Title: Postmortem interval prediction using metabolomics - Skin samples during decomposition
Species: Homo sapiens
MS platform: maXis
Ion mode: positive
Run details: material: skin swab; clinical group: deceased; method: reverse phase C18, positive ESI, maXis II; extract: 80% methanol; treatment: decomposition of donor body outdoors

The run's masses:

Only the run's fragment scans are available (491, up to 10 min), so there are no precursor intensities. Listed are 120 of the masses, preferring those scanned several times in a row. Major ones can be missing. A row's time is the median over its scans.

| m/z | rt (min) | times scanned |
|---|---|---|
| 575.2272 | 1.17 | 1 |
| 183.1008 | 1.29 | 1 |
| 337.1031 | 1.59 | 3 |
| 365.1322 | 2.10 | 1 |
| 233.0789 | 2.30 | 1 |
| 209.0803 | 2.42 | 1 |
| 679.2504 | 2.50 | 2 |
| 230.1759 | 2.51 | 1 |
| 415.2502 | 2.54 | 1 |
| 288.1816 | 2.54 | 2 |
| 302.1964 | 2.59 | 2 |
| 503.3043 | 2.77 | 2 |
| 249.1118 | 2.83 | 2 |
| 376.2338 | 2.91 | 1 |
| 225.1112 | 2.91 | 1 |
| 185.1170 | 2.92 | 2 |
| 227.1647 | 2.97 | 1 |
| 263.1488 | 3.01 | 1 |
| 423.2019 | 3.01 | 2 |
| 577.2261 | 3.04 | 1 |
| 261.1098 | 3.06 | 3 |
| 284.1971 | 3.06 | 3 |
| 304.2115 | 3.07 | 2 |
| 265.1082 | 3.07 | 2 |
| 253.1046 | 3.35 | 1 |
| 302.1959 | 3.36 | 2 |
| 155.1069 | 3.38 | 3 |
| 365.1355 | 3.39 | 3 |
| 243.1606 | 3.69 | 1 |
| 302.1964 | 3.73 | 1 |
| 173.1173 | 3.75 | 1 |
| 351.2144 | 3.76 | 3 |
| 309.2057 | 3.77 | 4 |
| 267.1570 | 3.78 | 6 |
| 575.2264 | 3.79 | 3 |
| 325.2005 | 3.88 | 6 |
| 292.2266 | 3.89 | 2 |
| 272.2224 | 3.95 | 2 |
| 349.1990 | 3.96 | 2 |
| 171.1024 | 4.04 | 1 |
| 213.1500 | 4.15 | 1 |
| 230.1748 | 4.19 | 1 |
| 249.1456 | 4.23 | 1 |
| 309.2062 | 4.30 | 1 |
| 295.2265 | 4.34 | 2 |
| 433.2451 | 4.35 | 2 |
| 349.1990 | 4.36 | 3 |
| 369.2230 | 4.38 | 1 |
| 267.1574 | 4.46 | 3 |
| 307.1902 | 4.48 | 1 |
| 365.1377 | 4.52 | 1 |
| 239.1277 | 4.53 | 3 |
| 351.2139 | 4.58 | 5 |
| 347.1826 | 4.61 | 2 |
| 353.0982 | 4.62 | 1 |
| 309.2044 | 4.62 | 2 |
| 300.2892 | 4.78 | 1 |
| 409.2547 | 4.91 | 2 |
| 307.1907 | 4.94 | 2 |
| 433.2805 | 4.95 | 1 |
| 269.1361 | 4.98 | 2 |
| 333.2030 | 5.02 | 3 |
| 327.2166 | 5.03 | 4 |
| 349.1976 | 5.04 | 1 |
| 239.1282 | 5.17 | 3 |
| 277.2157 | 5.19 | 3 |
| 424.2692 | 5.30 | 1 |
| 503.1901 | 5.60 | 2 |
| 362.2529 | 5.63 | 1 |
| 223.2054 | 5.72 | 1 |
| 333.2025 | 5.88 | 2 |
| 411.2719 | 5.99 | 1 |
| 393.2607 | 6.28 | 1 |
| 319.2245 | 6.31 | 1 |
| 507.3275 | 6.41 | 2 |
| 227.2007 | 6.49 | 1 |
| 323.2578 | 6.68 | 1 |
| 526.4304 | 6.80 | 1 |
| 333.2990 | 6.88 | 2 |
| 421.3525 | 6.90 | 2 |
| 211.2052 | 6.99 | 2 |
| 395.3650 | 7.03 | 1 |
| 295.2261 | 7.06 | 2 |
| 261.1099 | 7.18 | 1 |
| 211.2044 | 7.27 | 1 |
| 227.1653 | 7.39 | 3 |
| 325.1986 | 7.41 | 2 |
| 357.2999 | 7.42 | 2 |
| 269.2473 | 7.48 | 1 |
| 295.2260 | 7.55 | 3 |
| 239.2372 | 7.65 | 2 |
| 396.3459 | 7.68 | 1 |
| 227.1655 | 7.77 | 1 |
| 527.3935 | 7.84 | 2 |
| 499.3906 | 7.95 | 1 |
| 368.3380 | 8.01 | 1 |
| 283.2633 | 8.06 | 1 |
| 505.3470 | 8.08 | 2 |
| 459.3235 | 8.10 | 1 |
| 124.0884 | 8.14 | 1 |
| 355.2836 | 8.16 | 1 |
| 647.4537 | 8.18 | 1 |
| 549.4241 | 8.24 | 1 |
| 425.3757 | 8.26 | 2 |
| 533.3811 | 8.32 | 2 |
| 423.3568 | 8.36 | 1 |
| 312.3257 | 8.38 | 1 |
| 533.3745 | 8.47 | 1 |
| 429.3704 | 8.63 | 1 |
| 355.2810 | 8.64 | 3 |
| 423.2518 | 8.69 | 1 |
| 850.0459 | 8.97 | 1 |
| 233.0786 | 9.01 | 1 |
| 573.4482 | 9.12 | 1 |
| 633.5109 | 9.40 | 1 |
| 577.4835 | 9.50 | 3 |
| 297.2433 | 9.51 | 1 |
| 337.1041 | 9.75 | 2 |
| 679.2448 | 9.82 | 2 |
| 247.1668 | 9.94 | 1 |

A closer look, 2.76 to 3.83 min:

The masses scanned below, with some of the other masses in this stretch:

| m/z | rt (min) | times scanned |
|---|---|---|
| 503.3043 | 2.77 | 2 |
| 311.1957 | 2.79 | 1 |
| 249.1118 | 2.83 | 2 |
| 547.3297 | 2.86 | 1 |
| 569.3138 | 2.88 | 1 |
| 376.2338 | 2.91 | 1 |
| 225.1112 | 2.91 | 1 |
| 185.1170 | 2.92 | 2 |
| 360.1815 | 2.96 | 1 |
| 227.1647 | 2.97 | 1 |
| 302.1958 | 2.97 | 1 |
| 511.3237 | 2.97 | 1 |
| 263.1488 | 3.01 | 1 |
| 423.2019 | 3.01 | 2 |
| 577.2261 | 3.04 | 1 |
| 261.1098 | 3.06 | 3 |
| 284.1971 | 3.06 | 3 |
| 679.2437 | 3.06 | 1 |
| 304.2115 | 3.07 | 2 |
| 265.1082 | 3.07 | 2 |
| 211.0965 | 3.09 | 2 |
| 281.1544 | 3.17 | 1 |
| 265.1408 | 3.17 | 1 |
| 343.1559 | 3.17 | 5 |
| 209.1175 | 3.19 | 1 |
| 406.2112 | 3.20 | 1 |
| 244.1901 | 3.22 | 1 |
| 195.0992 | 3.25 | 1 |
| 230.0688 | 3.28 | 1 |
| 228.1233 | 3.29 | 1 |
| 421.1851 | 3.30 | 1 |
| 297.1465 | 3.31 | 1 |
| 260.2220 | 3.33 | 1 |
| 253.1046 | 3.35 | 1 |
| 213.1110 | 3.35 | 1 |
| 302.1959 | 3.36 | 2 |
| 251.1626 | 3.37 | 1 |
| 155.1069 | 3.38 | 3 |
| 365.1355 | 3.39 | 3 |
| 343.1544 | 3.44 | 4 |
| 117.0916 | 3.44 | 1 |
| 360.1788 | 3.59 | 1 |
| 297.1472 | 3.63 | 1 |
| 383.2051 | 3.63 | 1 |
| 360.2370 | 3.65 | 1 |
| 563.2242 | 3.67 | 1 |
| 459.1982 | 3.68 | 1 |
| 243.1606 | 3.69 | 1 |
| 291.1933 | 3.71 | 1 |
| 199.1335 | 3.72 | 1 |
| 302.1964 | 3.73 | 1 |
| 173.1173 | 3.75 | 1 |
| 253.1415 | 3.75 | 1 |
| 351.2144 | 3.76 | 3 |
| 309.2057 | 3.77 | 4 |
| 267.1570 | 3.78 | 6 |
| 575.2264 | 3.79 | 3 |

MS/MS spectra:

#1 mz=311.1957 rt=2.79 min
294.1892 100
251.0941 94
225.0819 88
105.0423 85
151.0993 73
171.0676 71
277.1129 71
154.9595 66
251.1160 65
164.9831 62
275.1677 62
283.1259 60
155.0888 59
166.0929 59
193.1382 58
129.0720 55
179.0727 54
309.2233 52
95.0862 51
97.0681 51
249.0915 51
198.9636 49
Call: By mass alone: 95.0862 C7H11+.

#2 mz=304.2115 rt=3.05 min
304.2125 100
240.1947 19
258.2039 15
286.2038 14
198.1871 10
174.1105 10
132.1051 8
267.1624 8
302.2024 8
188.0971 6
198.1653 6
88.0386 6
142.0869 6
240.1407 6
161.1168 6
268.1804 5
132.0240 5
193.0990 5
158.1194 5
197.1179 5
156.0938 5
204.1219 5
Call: Ion formula probably C15H30NO5+.

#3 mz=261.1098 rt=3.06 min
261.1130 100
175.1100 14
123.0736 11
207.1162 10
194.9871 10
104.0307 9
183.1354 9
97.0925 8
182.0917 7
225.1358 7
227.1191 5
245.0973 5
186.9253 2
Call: Ion formula probably C13H18NaO4+. This ion alone may not settle the call.

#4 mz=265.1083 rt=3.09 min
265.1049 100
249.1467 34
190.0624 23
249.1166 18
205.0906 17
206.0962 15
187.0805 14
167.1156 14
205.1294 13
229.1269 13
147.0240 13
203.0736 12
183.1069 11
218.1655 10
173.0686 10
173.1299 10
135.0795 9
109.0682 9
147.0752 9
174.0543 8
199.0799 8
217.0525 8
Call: Ion formula probably C14H17O5+. This scan alone may not settle the call.

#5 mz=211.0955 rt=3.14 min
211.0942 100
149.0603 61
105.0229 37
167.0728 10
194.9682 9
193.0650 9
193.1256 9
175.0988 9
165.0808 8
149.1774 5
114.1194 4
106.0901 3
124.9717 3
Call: The ion is C11H15O4+. This scan alone may not settle the call.

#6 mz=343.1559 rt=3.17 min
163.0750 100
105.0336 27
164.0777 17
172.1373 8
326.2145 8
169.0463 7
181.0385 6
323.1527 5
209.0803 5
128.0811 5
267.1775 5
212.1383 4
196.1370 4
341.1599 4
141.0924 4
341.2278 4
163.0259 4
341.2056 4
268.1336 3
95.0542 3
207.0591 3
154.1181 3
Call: Likely Di(propylene glycol) dibenzoate, CC(COCC(C)OC(=O)c1ccccc1)OC(=O)c1ccccc1 or a close isomer (C20H22O5, [M+H]+).
Possible structures for C20H22O5 [M+H]+ (probability): Di(propylene glycol) dibenzoate, CC(COCC(C)OC(=O)c1ccccc1)OC(=O)c1ccccc1 0.43; 2-(2-benzoyloxypropoxy)propyl benzoate, CC(COC(=O)c1ccccc1)OCC(C)OC(=O)c1ccccc1 0.06; 3-(3-benzoyloxypropoxy)propyl benzoate, O=C(OCCCOCCCOC(=O)c1ccccc1)c1ccccc1 0.04; not listed 0.47
Annotated peaks: 105.0336 = C7H5O+; 141.0924 = C8H13O2+; 163.0750 = C10H11O2+; 209.0803 = C11H13O4+

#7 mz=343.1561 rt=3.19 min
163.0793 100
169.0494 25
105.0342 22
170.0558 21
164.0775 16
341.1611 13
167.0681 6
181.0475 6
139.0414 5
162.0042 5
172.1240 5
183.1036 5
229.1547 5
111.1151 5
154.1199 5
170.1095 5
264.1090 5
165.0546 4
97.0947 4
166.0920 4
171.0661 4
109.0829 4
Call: Ion formula probably C20H23O5+. Much of the strong signal is not assigned to this ion.

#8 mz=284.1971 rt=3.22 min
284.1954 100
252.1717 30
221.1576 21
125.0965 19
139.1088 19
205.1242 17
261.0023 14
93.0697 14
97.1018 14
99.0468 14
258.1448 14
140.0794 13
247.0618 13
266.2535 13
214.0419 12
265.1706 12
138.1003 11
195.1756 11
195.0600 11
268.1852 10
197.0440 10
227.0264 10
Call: Neutral losses: CH4O to 252.1717. By mass alone: 97.1018 C7H13+.

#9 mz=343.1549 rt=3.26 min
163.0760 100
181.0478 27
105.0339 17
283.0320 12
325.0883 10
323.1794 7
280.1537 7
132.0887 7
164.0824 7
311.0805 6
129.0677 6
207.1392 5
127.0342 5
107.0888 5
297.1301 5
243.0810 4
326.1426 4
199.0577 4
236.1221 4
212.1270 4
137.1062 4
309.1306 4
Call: Likely Di(propylene glycol) dibenzoate, CC(COCC(C)OC(=O)c1ccccc1)OC(=O)c1ccccc1 or a close isomer (C20H22O5, [M+H]+).
Possible structures for C20H22O5 [M+H]+ (probability): Di(propylene glycol) dibenzoate, CC(COCC(C)OC(=O)c1ccccc1)OC(=O)c1ccccc1 0.50; 3-(3-benzoyloxypropoxy)propyl benzoate, O=C(OCCCOCCCOC(=O)c1ccccc1)c1ccccc1 0.04; not listed 0.46
Annotated peaks: 105.0339 = C7H5O+; 163.0760 = C10H11O2+; 181.0478 = C9H9O4+; 207.1392 = C13H19O2+; 243.0810 = C18H11O+

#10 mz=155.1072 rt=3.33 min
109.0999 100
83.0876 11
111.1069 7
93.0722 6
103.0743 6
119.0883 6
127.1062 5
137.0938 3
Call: C9H15O2+; most likely C9H14O2 as [M+H]+. No structure assigned. This scan alone may not settle the call.
Possible structures for C9H14O2 [M+H]+ (probability): 4-methyl-2-propan-2-yl-2,3-dihydropyran-6-one, CC1=CC(=O)OC(C(C)C)C1 0.34; 2-nonen-4-olide, CCCCCC1C=CC(=O)O1 0.14; 2-butan-2-yl-2,3-dihydropyran-6-one, CCC(C)C1CC=CC(=O)O1 0.03; 2-butyl-3-methyl-2H-furan-5-one, CCCCC1OC(=O)C=C1C 0.03; 2-(3-methylcyclohexen-1-yl)acetic acid, CC1C=C(CC(=O)O)CCC1 0.03; not listed 0.43
Annotated peaks: 103.0743 = C5H11O2+ (C4H4 lost); 109.0999 = C8H13+ (CH2O2 lost)

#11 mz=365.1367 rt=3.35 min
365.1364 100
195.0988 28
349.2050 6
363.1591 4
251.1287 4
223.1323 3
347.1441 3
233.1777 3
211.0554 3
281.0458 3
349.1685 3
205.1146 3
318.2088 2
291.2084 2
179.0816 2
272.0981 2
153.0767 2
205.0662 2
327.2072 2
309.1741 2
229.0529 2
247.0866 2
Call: Tentatively Di(propylene glycol) dibenzoate, CC(COCC(C)OC(=O)c1ccccc1)OC(=O)c1ccccc1 (C20H22O5, [M+Na]+). This ion alone may not settle the call.
Annotated peaks: 153.0767 = C5H13O5+; 195.0988 = C9H16NaO3+; 205.0662 = C15H9O+; 251.1287 = C14H19O4+; 365.1364 = C20H22NaO5+ (precursor)

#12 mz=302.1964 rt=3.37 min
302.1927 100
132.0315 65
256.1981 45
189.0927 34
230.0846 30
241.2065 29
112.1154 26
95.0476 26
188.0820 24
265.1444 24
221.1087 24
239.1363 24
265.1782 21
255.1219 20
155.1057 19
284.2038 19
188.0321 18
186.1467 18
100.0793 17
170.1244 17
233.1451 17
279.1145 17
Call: The ion is C15H28NO5+. This scan alone may not settle the call. Much of the strong signal is not assigned to this ion.

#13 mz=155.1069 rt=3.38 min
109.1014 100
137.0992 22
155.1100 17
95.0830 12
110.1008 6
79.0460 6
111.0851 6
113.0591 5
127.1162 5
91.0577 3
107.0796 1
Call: C9H15O2+; most likely C9H14O2 as [M+H]+. No structure assigned. This scan alone may not settle the call.
Possible structures for C9H14O2 [M+H]+ (probability): 4-methyl-2-propan-2-yl-2,3-dihydropyran-6-one, CC1=CC(=O)OC(C(C)C)C1 0.34; 2-nonen-4-olide, CCCCCC1C=CC(=O)O1 0.14; 2-butan-2-yl-2,3-dihydropyran-6-one, CCC(C)C1CC=CC(=O)O1 0.03; 2-butyl-3-methyl-2H-furan-5-one, CCCCC1OC(=O)C=C1C 0.03; 2-(3-methylcyclohexen-1-yl)acetic acid, CC1C=C(CC(=O)O)CCC1 0.03; not listed 0.43
Annotated peaks: 109.1014 = C8H13+ (CH2O2 lost); 113.0591 = C6H9O2+ (C3H6 lost)

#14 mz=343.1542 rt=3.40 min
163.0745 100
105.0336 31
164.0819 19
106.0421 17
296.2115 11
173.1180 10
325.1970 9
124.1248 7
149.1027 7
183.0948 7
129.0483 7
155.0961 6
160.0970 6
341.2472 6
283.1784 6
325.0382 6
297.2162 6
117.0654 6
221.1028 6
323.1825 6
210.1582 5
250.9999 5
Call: Tentatively Di(propylene glycol) dibenzoate, CC(COCC(C)OC(=O)c1ccccc1)OC(=O)c1ccccc1 (C20H22O5, [M+H]+).
Possible structures for C20H22O5 [M+H]+ (probability): Di(propylene glycol) dibenzoate, CC(COCC(C)OC(=O)c1ccccc1)OC(=O)c1ccccc1 0.54; 3-(3-benzoyloxypropoxy)propyl benzoate, O=C(OCCCOCCCOC(=O)c1ccccc1)c1ccccc1 0.07; 2-(2-benzoyloxypropoxy)propyl benzoate, CC(COC(=O)c1ccccc1)OCC(C)OC(=O)c1ccccc1 0.07; not listed 0.32
Annotated peaks: 105.0336 = C7H5O+; 163.0745 = C10H11O2+; 173.1180 = C9H17O3+

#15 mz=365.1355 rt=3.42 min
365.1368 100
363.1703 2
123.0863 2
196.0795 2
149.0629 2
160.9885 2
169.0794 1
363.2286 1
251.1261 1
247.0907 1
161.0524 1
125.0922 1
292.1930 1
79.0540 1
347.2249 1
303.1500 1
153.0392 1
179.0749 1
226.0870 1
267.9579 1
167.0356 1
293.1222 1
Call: The ion is C20H22NaO5+. This ion alone may not settle the call.

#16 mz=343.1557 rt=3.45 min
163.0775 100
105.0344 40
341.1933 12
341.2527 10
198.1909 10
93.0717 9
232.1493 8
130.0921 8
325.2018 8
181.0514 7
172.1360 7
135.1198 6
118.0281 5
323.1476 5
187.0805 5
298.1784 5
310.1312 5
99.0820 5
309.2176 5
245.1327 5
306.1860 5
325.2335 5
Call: Ion formula probably C20H23O5+. Much of the strong signal is not assigned to this ion.

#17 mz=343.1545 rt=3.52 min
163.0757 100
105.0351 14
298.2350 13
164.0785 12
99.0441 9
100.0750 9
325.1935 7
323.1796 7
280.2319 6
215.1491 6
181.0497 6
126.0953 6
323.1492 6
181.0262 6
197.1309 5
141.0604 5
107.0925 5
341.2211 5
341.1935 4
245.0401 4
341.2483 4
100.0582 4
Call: Likely Di(propylene glycol) dibenzoate, CC(COCC(C)OC(=O)c1ccccc1)OC(=O)c1ccccc1 or a close isomer (C20H22O5, [M+H]+).
Possible structures for C20H22O5 [M+H]+ (probability): Di(propylene glycol) dibenzoate, CC(COCC(C)OC(=O)c1ccccc1)OC(=O)c1ccccc1 0.43; not listed 0.57
Annotated peaks: 99.0441 = C5H7O2+; 105.0351 = C7H5O+; 163.0757 = C10H11O2+; 181.0497 = C9H9O4+; 197.1309 = C15H17+

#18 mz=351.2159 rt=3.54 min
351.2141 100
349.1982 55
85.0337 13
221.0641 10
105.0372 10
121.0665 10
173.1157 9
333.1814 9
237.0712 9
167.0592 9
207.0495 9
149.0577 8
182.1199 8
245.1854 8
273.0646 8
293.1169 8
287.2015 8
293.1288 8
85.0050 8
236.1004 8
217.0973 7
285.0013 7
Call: Ion formula probably C18H32NaO5+. This ion alone may not settle the call.

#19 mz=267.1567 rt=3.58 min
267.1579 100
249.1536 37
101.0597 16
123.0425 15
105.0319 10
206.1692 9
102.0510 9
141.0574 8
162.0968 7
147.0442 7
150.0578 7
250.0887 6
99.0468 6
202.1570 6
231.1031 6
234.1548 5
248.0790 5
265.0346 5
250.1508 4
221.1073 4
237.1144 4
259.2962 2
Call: The ion is C15H23O4+. This scan alone may not settle the call.

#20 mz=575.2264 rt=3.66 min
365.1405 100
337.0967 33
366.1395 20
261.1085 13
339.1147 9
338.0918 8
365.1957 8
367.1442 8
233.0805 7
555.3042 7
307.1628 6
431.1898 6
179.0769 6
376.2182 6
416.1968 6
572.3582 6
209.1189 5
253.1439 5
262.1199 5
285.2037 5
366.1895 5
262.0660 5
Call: C31H36NaO9+; most likely C31H36O9 as [M+Na]+. No structure assigned. This scan alone may not settle the call.
Annotated peaks: 209.1189 = C12H17O3+; 261.1085 = C13H18NaO4+; 365.1405 = C22H21O5+; 431.1898 = C27H27O5+

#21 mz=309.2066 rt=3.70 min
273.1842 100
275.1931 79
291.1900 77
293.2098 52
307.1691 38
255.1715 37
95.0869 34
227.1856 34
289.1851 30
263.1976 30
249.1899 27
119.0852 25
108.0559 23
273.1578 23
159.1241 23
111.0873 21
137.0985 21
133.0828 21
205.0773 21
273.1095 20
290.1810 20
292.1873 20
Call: Neutral losses: 2 H2O to 273.1842. By mass alone: 95.0869 C7H11+.

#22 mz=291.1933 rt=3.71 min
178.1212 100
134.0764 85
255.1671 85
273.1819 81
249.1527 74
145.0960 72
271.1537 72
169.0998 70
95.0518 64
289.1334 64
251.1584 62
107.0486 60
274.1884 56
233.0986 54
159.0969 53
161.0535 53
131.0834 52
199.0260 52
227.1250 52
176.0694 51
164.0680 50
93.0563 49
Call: Ion formula probably C18H27O3+. This scan alone may not settle the call. Much of the strong signal is not assigned to this ion.

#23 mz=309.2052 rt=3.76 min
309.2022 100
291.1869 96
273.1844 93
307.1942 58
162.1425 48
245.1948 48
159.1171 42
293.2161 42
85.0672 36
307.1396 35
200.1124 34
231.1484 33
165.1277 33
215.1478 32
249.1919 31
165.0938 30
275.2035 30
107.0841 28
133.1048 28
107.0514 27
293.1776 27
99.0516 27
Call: Neutral losses: 2 H2O to 273.1844.

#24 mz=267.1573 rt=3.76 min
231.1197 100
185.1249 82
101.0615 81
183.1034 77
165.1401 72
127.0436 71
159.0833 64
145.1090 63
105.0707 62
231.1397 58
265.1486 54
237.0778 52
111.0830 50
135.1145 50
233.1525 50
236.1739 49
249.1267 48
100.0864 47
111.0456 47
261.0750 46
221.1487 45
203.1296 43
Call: Neutral losses: C5H8O4 to 135.1145. By mass alone: 165.1401 C10H17N2+, 101.0615 C5H9O2+.

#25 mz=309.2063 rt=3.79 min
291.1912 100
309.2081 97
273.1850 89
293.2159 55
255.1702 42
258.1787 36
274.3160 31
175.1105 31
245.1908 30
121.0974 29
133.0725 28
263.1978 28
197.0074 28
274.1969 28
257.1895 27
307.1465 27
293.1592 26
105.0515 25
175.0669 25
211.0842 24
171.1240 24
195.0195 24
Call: The ion is C18H29O4+. This scan alone may not settle the call. Much of the strong signal is not assigned to this ion.

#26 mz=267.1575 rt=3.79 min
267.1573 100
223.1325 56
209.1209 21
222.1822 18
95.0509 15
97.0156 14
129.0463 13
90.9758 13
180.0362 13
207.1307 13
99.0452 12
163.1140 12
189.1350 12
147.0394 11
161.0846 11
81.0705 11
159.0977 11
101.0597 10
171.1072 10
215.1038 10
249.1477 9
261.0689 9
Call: Ion formula probably C15H23O4+. This scan alone may not settle the call.

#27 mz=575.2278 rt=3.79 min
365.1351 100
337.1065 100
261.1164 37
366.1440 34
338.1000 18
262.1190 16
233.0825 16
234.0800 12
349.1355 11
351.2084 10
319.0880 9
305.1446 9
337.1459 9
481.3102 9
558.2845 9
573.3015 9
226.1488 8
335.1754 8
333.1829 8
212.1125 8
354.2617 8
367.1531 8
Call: C31H36NaO9+; most likely C31H36O9 as [M+Na]+. No structure assigned. This scan alone may not settle the call.
Annotated peaks: 233.0825 = C13H13O4+

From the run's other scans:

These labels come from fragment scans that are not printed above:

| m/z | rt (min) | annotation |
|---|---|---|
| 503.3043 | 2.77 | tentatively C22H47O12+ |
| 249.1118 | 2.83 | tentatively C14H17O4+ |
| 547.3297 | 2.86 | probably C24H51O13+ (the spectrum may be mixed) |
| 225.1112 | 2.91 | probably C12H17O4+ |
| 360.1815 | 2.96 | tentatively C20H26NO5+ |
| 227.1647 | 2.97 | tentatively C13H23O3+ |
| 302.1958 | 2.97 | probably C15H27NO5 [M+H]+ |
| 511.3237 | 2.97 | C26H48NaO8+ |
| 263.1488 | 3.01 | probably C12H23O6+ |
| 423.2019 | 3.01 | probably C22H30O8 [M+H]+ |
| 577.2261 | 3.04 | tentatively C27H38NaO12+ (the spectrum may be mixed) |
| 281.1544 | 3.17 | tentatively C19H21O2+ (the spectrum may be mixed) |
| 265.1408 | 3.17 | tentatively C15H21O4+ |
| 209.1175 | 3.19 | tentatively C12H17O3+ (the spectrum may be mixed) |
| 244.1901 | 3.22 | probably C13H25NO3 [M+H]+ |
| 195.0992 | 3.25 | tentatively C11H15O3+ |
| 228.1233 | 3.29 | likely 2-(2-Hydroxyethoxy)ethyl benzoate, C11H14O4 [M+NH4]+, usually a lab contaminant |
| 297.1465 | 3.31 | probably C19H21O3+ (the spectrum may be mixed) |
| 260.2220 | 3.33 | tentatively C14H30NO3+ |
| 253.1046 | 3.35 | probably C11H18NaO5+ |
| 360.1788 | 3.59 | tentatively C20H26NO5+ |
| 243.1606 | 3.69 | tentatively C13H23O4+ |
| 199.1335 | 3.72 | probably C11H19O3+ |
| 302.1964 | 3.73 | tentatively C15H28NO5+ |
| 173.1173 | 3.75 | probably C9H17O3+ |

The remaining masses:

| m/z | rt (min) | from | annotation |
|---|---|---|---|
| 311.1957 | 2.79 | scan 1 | unknown |
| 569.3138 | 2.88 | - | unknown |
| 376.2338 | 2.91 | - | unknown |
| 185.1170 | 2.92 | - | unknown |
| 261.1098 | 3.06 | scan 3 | tentatively C13H18NaO4+ |
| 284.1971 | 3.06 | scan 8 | unknown |
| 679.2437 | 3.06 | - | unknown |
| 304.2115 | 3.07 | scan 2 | tentatively C15H30NO5+ |
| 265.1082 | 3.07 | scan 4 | tentatively C14H17O5+ |
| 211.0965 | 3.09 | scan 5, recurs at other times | probably C11H15O4+ (perhaps background, or a peak's tail) |
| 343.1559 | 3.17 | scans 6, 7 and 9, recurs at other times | likely Di(propylene glycol) dibenzoate or an isomer, C20H22O5 [M+H]+, usually a lab contaminant (perhaps background, or a peak's tail) |
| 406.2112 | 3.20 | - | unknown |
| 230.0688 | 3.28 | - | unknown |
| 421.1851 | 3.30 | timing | probably [2M+H]+ of the molecule that gives 228.1233 (likely 2-(2-Hydroxyethoxy)ethyl benzoate), usually a lab contaminant |
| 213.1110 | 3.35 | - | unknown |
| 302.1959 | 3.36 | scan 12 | probably C15H28NO5+ (the spectrum may be mixed) |
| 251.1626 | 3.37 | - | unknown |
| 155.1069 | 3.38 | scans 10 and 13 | probably C9H14O2 [M+H]+ |
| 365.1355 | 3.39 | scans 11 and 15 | tentatively Di(propylene glycol) dibenzoate, C20H22O5 [M+Na]+, usually a lab contaminant |
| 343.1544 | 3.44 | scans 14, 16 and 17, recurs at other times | likely Di(propylene glycol) dibenzoate or an isomer, C20H22O5 [M+H]+, usually a lab contaminant (perhaps background, or a peak's tail) |
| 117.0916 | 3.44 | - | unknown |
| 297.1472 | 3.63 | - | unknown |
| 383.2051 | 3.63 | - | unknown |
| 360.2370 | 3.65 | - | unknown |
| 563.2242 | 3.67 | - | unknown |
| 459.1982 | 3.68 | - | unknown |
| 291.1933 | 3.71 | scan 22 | tentatively C18H27O3+ (the spectrum may be mixed) |
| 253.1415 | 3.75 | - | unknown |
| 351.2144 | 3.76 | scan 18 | tentatively C18H32NaO5+ |
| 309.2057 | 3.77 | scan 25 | probably C18H29O4+ (the spectrum may be mixed) |
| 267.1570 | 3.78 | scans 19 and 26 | probably C15H23O4+ |
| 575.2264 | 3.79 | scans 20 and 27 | probably C31H36O9 [M+Na]+ |

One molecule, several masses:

- At 3.29 min, 2 masses probably come from one molecule, likely 2-(2-Hydroxyethoxy)ethyl benzoate (C11H14O4), usually a lab contaminant: 228.1233 [M+NH4]+ and 421.1851 [2M+H]+.